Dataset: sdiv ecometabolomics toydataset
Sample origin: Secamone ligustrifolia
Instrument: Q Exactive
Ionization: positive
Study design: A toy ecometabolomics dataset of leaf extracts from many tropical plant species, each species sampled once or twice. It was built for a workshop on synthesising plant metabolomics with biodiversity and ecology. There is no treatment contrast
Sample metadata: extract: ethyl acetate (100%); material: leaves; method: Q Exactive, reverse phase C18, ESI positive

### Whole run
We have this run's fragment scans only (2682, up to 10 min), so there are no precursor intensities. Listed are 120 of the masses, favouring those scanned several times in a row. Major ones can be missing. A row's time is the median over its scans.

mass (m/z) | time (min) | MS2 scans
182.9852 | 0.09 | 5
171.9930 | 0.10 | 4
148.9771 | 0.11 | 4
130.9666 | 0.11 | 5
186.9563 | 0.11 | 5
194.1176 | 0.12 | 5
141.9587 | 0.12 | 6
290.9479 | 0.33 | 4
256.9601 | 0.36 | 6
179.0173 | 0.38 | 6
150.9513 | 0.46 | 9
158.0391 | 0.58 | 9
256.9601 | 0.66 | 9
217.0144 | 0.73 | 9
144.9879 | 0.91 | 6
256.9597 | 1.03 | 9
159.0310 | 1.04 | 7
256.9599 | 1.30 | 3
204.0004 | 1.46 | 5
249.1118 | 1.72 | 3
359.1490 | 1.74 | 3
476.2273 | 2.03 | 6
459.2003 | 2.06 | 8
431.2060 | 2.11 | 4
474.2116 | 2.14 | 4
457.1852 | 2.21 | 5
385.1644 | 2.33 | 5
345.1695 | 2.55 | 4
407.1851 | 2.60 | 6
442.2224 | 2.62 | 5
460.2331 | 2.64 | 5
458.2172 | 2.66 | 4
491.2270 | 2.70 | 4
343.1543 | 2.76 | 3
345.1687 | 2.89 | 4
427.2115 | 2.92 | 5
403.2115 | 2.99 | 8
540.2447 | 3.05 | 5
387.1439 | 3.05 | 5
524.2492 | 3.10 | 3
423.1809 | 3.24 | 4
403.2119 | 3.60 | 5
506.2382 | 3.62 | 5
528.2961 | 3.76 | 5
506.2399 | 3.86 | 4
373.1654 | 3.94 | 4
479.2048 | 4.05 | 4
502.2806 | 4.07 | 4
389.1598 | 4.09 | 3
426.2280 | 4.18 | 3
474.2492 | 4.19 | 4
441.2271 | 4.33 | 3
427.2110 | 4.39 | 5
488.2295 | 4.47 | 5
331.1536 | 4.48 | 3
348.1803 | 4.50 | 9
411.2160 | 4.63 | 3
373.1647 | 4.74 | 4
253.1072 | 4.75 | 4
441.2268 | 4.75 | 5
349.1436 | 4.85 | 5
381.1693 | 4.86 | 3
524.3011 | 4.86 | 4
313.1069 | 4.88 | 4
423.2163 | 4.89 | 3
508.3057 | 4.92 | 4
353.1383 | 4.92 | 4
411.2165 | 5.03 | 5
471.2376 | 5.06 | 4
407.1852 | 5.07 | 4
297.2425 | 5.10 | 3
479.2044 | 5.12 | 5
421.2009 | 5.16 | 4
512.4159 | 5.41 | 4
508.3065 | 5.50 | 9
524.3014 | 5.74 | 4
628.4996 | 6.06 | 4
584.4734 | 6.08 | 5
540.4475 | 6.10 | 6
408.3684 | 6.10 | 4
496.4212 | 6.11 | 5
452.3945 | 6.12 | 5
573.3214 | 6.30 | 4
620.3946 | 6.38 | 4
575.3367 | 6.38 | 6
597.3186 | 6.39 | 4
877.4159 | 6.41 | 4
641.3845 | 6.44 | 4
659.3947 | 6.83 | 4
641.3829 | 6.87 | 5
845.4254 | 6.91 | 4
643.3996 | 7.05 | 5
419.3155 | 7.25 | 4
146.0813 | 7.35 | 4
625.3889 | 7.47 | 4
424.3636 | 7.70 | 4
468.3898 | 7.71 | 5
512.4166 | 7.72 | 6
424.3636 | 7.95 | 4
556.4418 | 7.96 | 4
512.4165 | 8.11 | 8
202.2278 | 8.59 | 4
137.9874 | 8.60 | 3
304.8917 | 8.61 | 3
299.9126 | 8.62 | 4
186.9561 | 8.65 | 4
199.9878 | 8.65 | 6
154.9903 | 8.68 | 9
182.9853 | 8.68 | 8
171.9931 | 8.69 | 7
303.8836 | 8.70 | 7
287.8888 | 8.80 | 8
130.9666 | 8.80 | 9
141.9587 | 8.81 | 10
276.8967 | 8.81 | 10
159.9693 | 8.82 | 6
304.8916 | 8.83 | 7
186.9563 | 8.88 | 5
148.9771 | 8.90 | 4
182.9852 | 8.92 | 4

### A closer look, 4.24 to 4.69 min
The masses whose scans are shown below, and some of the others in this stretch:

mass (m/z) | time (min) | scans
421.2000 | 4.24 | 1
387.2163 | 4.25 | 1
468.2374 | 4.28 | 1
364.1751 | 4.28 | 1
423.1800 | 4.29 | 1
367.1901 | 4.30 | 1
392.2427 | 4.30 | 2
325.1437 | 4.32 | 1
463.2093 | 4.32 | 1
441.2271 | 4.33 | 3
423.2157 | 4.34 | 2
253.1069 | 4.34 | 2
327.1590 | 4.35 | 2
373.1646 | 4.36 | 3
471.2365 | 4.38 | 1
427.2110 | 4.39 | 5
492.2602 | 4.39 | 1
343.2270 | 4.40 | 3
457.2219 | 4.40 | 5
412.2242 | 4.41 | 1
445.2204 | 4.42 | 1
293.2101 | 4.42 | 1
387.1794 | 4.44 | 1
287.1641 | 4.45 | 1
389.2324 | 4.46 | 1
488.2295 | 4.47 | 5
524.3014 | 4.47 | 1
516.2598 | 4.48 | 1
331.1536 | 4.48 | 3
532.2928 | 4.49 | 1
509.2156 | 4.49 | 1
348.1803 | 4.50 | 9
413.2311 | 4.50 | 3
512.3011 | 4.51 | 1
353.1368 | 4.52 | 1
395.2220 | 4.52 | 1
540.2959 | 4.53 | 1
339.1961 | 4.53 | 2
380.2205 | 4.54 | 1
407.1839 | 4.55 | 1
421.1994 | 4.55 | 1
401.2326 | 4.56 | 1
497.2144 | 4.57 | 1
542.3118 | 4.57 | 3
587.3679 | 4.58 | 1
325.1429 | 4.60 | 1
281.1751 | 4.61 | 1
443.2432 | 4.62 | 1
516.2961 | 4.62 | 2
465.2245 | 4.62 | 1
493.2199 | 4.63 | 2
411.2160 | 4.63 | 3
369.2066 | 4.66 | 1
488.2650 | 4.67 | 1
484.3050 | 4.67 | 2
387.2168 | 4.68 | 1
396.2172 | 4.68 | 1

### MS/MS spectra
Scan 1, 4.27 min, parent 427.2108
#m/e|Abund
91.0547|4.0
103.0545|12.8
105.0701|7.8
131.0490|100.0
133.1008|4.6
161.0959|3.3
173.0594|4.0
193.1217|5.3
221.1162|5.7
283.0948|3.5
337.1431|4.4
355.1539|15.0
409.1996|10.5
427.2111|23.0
Tentative composition C25H31O6+.
Annotated peaks:
  m/z 91.0547 C7H7+
  m/z 103.0545 C8H7+
  m/z 105.0701 C8H9+
  m/z 131.0490 C9H7O+
  m/z 133.1008 C10H13+
  m/z 427.2111 precursor

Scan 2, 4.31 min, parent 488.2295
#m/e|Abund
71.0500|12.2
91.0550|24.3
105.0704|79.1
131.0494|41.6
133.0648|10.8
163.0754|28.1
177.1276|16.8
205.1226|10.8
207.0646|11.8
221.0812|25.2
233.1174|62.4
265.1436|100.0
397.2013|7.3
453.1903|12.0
By mass alone: 105.0704 C8H9+, 91.0550 C7H7+, 71.0500 C4H7O+. Candidate ion formulas, none certain: C26H34NO8+, score 0.14.

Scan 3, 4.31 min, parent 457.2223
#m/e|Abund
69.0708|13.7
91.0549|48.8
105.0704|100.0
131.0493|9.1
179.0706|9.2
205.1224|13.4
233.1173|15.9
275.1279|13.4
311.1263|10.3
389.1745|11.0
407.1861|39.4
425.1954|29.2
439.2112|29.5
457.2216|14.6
Ion formula C26H33O7+; adduct and structure open.
Annotated peaks:
  m/z 69.0708 C5H9+
  m/z 91.0549 C7H7+
  m/z 105.0704 C8H9+
  m/z 131.0493 C9H7O+
  m/z 179.0706 C10H11O3+
  m/z 205.1224 C13H17O2+
  m/z 233.1173 C14H17O3+
  m/z 275.1279 C16H19O4+
  m/z 407.1861 C25H27O5+
  m/z 457.2216 precursor

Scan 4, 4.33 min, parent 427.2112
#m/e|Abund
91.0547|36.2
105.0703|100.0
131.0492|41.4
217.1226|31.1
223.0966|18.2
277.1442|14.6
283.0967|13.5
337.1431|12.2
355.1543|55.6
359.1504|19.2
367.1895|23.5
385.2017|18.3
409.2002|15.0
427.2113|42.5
Tentative composition C25H31O6+.
Annotated peaks:
  m/z 91.0547 C7H7+
  m/z 105.0703 C8H9+
  m/z 131.0492 C9H7O+
  m/z 217.1226 C14H17O2+
  m/z 223.0966 C12H15O4+
  m/z 277.1442 C16H21O4+
  m/z 283.0967 C17H15O4+
  m/z 355.1543 C21H23O5+ (loss of C4H8O)
  m/z 359.1504 C20H23O6+ (loss of C5H8)
  m/z 385.2017 C23H29O5+ (loss of C2H2O)
  m/z 427.2113 precursor

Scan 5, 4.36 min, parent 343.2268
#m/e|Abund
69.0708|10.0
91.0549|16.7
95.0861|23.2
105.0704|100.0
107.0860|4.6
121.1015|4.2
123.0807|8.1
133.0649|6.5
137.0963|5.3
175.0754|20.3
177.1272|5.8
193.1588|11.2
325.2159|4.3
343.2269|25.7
Ion formula C22H31O3+; adduct and structure open.
Annotated peaks:
  m/z 69.0708 C5H9+
  m/z 91.0549 C7H7+
  m/z 95.0861 C7H11+
  m/z 105.0704 C8H9+
  m/z 107.0860 C8H11+
  m/z 121.1015 C9H13+
  m/z 123.0807 C8H11O+
  m/z 133.0649 C9H9O+
  m/z 137.0963 C9H13O+
  m/z 175.0754 C11H11O2+
  m/z 177.1272 C12H17O+
  m/z 193.1588 C13H21O+
  m/z 343.2269 precursor

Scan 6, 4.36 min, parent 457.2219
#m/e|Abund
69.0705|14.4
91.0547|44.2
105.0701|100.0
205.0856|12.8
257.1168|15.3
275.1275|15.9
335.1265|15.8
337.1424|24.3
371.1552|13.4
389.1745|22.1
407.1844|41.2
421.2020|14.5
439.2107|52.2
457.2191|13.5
Tentative composition C26H33O7+. This scan alone may not settle the call.

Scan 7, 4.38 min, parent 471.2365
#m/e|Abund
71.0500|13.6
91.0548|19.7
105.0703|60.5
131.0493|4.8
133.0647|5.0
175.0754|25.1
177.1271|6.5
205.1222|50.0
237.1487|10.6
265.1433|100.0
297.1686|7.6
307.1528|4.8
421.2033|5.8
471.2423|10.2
By mass alone: 105.0703 C8H9+, 91.0548 C7H7+, 71.0500 C4H7O+.

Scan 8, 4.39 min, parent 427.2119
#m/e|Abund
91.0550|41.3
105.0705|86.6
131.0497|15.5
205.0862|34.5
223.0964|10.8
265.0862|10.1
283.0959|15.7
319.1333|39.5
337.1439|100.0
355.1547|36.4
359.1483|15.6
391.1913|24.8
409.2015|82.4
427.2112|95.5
Tentative composition C25H31O6+.
Annotated peaks:
  m/z 91.0550 C7H7+
  m/z 105.0705 C8H9+
  m/z 131.0497 C9H7O+
  m/z 205.0862 C12H13O3+
  m/z 223.0964 C12H15O4+
  m/z 265.0862 C17H13O3+
  m/z 337.1439 C21H21O4+ (loss of C4H10O2)
  m/z 355.1547 C21H23O5+ (loss of C4H8O)
  m/z 391.1913 C25H27O4+ (loss of 2 H2O)
  m/z 409.2015 C25H29O5+ (loss of H2O)
  m/z 427.2112 precursor

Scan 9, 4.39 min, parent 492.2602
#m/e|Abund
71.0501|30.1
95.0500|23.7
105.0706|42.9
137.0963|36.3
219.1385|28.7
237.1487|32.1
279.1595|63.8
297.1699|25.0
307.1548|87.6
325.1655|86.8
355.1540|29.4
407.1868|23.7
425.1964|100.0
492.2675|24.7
By mass alone: 105.0706 C8H9+, 95.0500 C6H7O+, 71.0501 C4H7O+. Candidate ion formulas, none certain: C26H38NO8+, score 0.35.

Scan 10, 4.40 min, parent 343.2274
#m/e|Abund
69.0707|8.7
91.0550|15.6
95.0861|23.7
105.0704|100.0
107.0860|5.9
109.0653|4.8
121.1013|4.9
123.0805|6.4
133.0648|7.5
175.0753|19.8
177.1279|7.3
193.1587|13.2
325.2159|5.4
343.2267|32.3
Ion formula C22H31O3+; adduct and structure open.
Annotated peaks:
  m/z 69.0707 C5H9+
  m/z 91.0550 C7H7+
  m/z 95.0861 C7H11+
  m/z 105.0704 C8H9+
  m/z 107.0860 C8H11+
  m/z 109.0653 C7H9O+
  m/z 121.1013 C9H13+
  m/z 123.0805 C8H11O+
  m/z 133.0648 C9H9O+
  m/z 175.0753 C11H11O2+
  m/z 177.1279 C12H17O+
  m/z 193.1587 C13H21O+
  m/z 343.2267 precursor

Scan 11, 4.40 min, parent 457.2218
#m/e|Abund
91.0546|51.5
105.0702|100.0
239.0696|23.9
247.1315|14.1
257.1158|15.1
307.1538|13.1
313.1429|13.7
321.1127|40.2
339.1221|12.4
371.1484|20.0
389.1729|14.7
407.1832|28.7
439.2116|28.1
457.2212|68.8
By mass alone: 105.0702 C8H9+, 91.0546 C7H7+.

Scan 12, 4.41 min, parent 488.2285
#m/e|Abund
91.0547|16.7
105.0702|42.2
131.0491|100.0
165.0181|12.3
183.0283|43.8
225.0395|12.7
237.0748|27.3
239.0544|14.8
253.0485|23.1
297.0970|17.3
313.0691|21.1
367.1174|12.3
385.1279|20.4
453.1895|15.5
Ion formula C26H34NO8+; adduct and structure open. This ion alone may not settle the call.
Annotated peaks:
  m/z 91.0547 C7H7+
  m/z 105.0702 C8H9+
  m/z 131.0491 C9H7O+
  m/z 165.0181 C8H5O4+
  m/z 225.0395 C10H9O6+
  m/z 297.0970 C14H17O7+

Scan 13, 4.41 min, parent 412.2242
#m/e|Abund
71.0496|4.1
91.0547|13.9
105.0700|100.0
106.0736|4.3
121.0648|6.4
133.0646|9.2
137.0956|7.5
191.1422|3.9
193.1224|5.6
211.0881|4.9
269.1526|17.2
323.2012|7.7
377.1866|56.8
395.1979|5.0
By mass alone: 105.0700 C8H9+, 91.0547 C7H7+. Candidate ion formulas, none certain: C23H30N3O4+, score 0.34.

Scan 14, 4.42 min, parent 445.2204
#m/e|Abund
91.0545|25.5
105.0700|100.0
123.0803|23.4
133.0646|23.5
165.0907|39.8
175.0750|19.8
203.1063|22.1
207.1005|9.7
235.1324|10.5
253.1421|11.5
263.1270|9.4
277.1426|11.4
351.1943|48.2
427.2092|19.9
Tentative composition C25H33O7+. This ion alone may not settle the call.
Annotated peaks:
  m/z 91.0545 C7H7+
  m/z 105.0700 C8H9+
  m/z 123.0803 C8H11O+
  m/z 133.0646 C9H9O+
  m/z 165.0907 C10H13O2+

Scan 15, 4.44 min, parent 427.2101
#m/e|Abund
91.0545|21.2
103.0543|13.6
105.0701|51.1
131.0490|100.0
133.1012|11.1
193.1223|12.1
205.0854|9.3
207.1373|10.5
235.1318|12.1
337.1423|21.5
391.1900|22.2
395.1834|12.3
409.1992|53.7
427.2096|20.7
Tentative composition C25H31O6+.
Annotated peaks:
  m/z 91.0545 C7H7+
  m/z 103.0543 C8H7+
  m/z 105.0701 C8H9+
  m/z 131.0490 C9H7O+
  m/z 133.1012 C10H13+
  m/z 193.1223 C12H17O2+
  m/z 427.2096 precursor

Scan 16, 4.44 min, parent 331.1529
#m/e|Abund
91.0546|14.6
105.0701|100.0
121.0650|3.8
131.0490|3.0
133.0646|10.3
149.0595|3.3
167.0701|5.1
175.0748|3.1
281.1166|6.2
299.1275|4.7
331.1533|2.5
C19H23O5+; most likely C19H22O5 as [M+H]+. No structure assigned.
Annotated peaks:
  m/z 91.0546 C7H7+
  m/z 105.0701 C8H9+
  m/z 133.0646 C9H9O+
  m/z 167.0701 C9H11O3+
  m/z 331.1533 precursor

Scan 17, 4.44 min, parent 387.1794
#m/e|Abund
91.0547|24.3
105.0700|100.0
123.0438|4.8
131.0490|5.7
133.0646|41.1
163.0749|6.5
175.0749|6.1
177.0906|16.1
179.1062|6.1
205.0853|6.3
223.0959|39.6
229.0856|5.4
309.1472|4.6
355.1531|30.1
By mass alone: 105.0700 C8H9+, 91.0547 C7H7+.

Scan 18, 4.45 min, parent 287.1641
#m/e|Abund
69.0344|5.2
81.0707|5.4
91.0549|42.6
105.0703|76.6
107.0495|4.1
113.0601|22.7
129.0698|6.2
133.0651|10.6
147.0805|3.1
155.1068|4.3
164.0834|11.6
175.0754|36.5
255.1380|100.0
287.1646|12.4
Ion formula C18H23O3+; adduct and structure open.
Annotated peaks:
  m/z 69.0344 C4H5O+
  m/z 81.0707 C6H9+
  m/z 91.0549 C7H7+
  m/z 105.0703 C8H9+
  m/z 107.0495 C7H7O+
  m/z 113.0601 C6H9O2+
  m/z 129.0698 C10H9+
  m/z 133.0651 C9H9O+
  m/z 155.1068 C9H15O2+
  m/z 164.0834 C10H12O2+•
  m/z 175.0754 C11H11O2+
  m/z 255.1380 C17H19O2+ (loss of CH4O)
  m/z 287.1646 precursor

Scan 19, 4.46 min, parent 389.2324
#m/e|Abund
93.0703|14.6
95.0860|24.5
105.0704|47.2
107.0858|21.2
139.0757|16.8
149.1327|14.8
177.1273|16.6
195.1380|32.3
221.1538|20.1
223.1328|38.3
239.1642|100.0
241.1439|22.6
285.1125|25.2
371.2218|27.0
Tentative composition C23H33O5+.
Annotated peaks:
  m/z 93.0703 C7H9+
  m/z 95.0860 C7H11+
  m/z 105.0704 C8H9+
  m/z 107.0858 C8H11+
  m/z 139.0757 C8H11O2+
  m/z 149.1327 C11H17+
  m/z 177.1273 C12H17O+
  m/z 195.1380 C12H19O2+
  m/z 221.1538 C14H21O2+
  m/z 223.1328 C13H19O3+
  m/z 239.1642 C14H23O3+
  m/z 241.1439 C13H21O4+
  m/z 371.2218 C23H31O4+ (loss of H2O)

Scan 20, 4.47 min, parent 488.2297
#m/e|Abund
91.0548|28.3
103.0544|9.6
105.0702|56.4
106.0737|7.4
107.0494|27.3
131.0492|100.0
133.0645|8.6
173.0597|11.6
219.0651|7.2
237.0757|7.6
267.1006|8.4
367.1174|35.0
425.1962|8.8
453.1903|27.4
By mass alone: 107.0494 C7H7O+, 105.0702 C8H9+, 103.0544 C8H7+, 91.0548 C7H7+.

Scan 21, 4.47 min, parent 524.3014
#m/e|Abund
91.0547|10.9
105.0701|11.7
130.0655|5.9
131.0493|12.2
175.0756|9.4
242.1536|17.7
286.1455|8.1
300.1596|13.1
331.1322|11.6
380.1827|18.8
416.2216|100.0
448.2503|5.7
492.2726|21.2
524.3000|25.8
Tentative composition C31H42NO6+. This ion alone may not settle the call.
Annotated peaks:
  m/z 91.0547 C7H7+
  m/z 105.0701 C8H9+
  m/z 130.0655 C9H8N+
  m/z 131.0493 C9H7O+
  m/z 175.0756 C11H11O2+
  m/z 286.1455 C17H20NO3+
  m/z 300.1596 C18H22NO3+
  m/z 416.2216 C24H32O6+•
  m/z 448.2503 C28H34NO4+ (loss of C3H8O2)
  m/z 524.3000 precursor

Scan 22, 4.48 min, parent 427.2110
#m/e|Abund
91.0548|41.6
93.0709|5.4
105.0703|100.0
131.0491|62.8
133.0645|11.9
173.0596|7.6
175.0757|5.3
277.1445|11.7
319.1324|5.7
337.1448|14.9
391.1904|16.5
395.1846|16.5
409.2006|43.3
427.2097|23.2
Tentative composition C25H31O6+.
Annotated peaks:
  m/z 91.0548 C7H7+
  m/z 93.0709 C7H9+
  m/z 105.0703 C8H9+
  m/z 131.0491 C9H7O+
  m/z 133.0645 C9H9O+
  m/z 173.0596 C11H9O2+
  m/z 175.0757 C11H11O2+
  m/z 277.1445 C16H21O4+
  m/z 337.1448 C21H21O4+ (loss of C4H10O2)
  m/z 391.1904 C25H27O4+ (loss of 2 H2O)
  m/z 427.2097 precursor

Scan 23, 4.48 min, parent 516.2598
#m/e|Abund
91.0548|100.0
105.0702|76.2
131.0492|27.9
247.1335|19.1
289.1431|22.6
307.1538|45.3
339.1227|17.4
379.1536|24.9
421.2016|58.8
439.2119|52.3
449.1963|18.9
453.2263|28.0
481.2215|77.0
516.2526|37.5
Tentative composition C28H38NO8+.
Annotated peaks:
  m/z 91.0548 C7H7+
  m/z 105.0702 C8H9+
  m/z 131.0492 C9H7O+
  m/z 247.1335 C15H19O3+
  m/z 339.1227 C20H19O5+
  m/z 421.2016 C26H29O5+
  m/z 439.2119 C26H31O6+ (loss of C2H7NO2)
  m/z 449.1963 C27H29O6+

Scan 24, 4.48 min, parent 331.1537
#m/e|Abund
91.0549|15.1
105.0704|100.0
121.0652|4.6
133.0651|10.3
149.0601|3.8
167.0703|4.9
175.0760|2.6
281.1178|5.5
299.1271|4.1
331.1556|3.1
Ion formula C19H23O5+; adduct and structure open.
Annotated peaks:
  m/z 91.0549 C7H7+
  m/z 105.0704 C8H9+
  m/z 121.0652 C8H9O+
  m/z 133.0651 C9H9O+
  m/z 167.0703 C9H11O3+
  m/z 281.1178 C18H17O3+
  m/z 331.1556 precursor

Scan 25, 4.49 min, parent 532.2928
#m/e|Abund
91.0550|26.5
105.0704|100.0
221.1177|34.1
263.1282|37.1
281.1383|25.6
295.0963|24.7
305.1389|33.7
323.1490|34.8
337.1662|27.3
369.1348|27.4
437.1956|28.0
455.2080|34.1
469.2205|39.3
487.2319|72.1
By mass alone: 105.0704 C8H9+, 91.0550 C7H7+.

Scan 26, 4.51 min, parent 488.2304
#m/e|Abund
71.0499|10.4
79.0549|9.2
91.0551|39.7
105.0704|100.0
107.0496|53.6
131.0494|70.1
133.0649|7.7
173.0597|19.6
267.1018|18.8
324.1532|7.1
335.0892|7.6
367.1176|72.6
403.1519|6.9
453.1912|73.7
By mass alone: 107.0496 C7H7O+, 105.0704 C8H9+, 91.0551 C7H7+, 79.0549 C6H7+, 71.0499 C4H7O+.

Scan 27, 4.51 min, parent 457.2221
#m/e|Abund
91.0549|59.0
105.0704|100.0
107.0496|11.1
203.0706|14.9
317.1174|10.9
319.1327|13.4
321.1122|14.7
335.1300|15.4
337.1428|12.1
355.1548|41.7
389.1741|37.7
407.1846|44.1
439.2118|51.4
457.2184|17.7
Tentative composition C26H33O7+.
Annotated peaks:
  m/z 91.0549 C7H7+
  m/z 105.0704 C8H9+
  m/z 107.0496 C7H7O+
  m/z 203.0706 C12H11O3+
  m/z 355.1548 C21H23O5+
  m/z 439.2118 C26H31O6+ (loss of H2O)

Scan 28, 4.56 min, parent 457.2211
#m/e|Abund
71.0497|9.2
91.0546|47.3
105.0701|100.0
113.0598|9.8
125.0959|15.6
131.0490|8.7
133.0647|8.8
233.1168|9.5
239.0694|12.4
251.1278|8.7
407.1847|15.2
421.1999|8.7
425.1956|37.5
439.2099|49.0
Ion formula C26H33O7+; adduct and structure open.
Annotated peaks:
  m/z 71.0497 C4H7O+
  m/z 91.0546 C7H7+
  m/z 105.0701 C8H9+
  m/z 113.0598 C6H9O2+
  m/z 125.0959 C8H13O+
  m/z 131.0490 C9H7O+
  m/z 133.0647 C9H9O+
  m/z 251.1278 C14H19O4+

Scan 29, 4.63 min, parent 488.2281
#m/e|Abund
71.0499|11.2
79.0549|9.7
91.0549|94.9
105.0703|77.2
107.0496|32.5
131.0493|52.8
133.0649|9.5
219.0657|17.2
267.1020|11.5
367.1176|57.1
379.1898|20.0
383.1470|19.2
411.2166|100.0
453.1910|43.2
Tentative composition C26H34NO8+.
Annotated peaks:
  m/z 71.0499 C4H7O+
  m/z 79.0549 C6H7+
  m/z 91.0549 C7H7+
  m/z 105.0703 C8H9+
  m/z 107.0496 C7H7O+
  m/z 131.0493 C9H7O+
  m/z 133.0649 C9H9O+
  m/z 219.0657 C12H11O4+
  m/z 267.1020 C17H15O3+
  m/z 411.2166 C25H31O5+ (loss of CH3NO3)
  m/z 453.1910 C26H29O7+ (loss of H2O + NH3)

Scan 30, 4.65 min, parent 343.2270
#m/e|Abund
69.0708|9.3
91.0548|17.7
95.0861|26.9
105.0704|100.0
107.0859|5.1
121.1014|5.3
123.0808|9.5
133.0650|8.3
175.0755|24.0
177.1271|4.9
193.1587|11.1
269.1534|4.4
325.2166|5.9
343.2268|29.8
Ion formula C22H31O3+; adduct and structure open.
Annotated peaks:
  m/z 69.0708 C5H9+
  m/z 91.0548 C7H7+
  m/z 95.0861 C7H11+
  m/z 105.0704 C8H9+
  m/z 107.0859 C8H11+
  m/z 121.1014 C9H13+
  m/z 123.0808 C8H11O+
  m/z 133.0650 C9H9O+
  m/z 175.0755 C11H11O2+
  m/z 193.1587 C13H21O+
  m/z 325.2166 C22H29O2+ (loss of H2O)
  m/z 343.2268 precursor

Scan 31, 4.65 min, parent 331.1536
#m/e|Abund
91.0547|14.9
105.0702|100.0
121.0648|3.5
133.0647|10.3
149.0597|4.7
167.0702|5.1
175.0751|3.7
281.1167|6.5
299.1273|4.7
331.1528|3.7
C19H23O5+; most likely C19H22O5 as [M+H]+. No structure assigned.
Annotated peaks:
  m/z 91.0547 C7H7+
  m/z 105.0702 C8H9+
  m/z 133.0647 C9H9O+
  m/z 149.0597 C9H9O2+
  m/z 167.0702 C9H11O3+
  m/z 331.1528 precursor

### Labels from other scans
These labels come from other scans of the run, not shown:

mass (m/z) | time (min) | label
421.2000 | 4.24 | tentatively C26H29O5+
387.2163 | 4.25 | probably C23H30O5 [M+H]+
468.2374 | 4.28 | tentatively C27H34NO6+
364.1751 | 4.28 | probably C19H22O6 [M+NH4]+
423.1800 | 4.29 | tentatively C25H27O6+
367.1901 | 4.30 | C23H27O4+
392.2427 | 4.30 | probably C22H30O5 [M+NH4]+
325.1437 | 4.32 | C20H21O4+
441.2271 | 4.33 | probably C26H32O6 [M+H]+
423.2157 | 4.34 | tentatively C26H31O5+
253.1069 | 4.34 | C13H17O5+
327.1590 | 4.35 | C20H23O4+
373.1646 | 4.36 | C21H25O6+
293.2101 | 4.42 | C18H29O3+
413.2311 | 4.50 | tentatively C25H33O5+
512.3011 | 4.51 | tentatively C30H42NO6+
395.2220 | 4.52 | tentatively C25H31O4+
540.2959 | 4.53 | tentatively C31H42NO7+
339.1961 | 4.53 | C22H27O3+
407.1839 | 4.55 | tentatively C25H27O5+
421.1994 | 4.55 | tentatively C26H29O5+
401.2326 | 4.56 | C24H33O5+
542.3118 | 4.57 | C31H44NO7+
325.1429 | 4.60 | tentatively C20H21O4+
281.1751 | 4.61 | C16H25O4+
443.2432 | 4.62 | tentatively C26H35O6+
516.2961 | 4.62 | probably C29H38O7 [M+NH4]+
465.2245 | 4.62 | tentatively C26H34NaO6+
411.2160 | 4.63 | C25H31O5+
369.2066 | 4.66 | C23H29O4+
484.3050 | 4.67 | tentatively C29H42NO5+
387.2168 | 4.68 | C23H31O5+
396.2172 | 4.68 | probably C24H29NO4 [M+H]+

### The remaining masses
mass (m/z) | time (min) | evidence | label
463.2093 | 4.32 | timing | probably [M+Na]+ of the molecule that gives 441.2271 (C26H32O6)
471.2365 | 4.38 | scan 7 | no label
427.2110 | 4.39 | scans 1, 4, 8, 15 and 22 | tentatively C25H31O6+
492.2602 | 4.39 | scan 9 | no label
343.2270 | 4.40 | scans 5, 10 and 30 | C22H31O3+
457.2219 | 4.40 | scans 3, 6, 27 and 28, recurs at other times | C26H33O7+ (perhaps background, or a peak's tail)
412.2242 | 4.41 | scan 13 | no label
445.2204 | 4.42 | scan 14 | tentatively C25H33O7+
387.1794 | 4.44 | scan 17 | no label
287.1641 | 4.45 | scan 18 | C18H23O3+
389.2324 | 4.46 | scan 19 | tentatively C23H33O5+
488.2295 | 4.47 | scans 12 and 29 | probably C26H34NO8+
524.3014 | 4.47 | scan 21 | tentatively C31H42NO6+
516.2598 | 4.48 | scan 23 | tentatively C28H38NO8+
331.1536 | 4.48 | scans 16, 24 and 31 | probably C19H22O5 [M+H]+
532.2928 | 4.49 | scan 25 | no label
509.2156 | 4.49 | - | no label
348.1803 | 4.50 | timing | probably [M+NH4]+ of the molecule that gives 331.1536 (C19H22O5)
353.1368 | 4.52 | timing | probably [M+Na]+ of the molecule that gives 331.1536 (C19H22O5)
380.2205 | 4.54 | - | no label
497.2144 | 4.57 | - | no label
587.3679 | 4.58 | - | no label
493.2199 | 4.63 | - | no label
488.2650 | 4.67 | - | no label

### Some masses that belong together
- At 4.33 min, 2 masses probably come from one molecule, C26H32O6: 441.2271 [M+H]+ and 463.2093 [M+Na]+.
- At 4.48 min, 3 masses probably come from one molecule, C19H22O5: 331.1536 [M+H]+, 353.1368 [M+Na]+ and 348.1803 [M+NH4]+.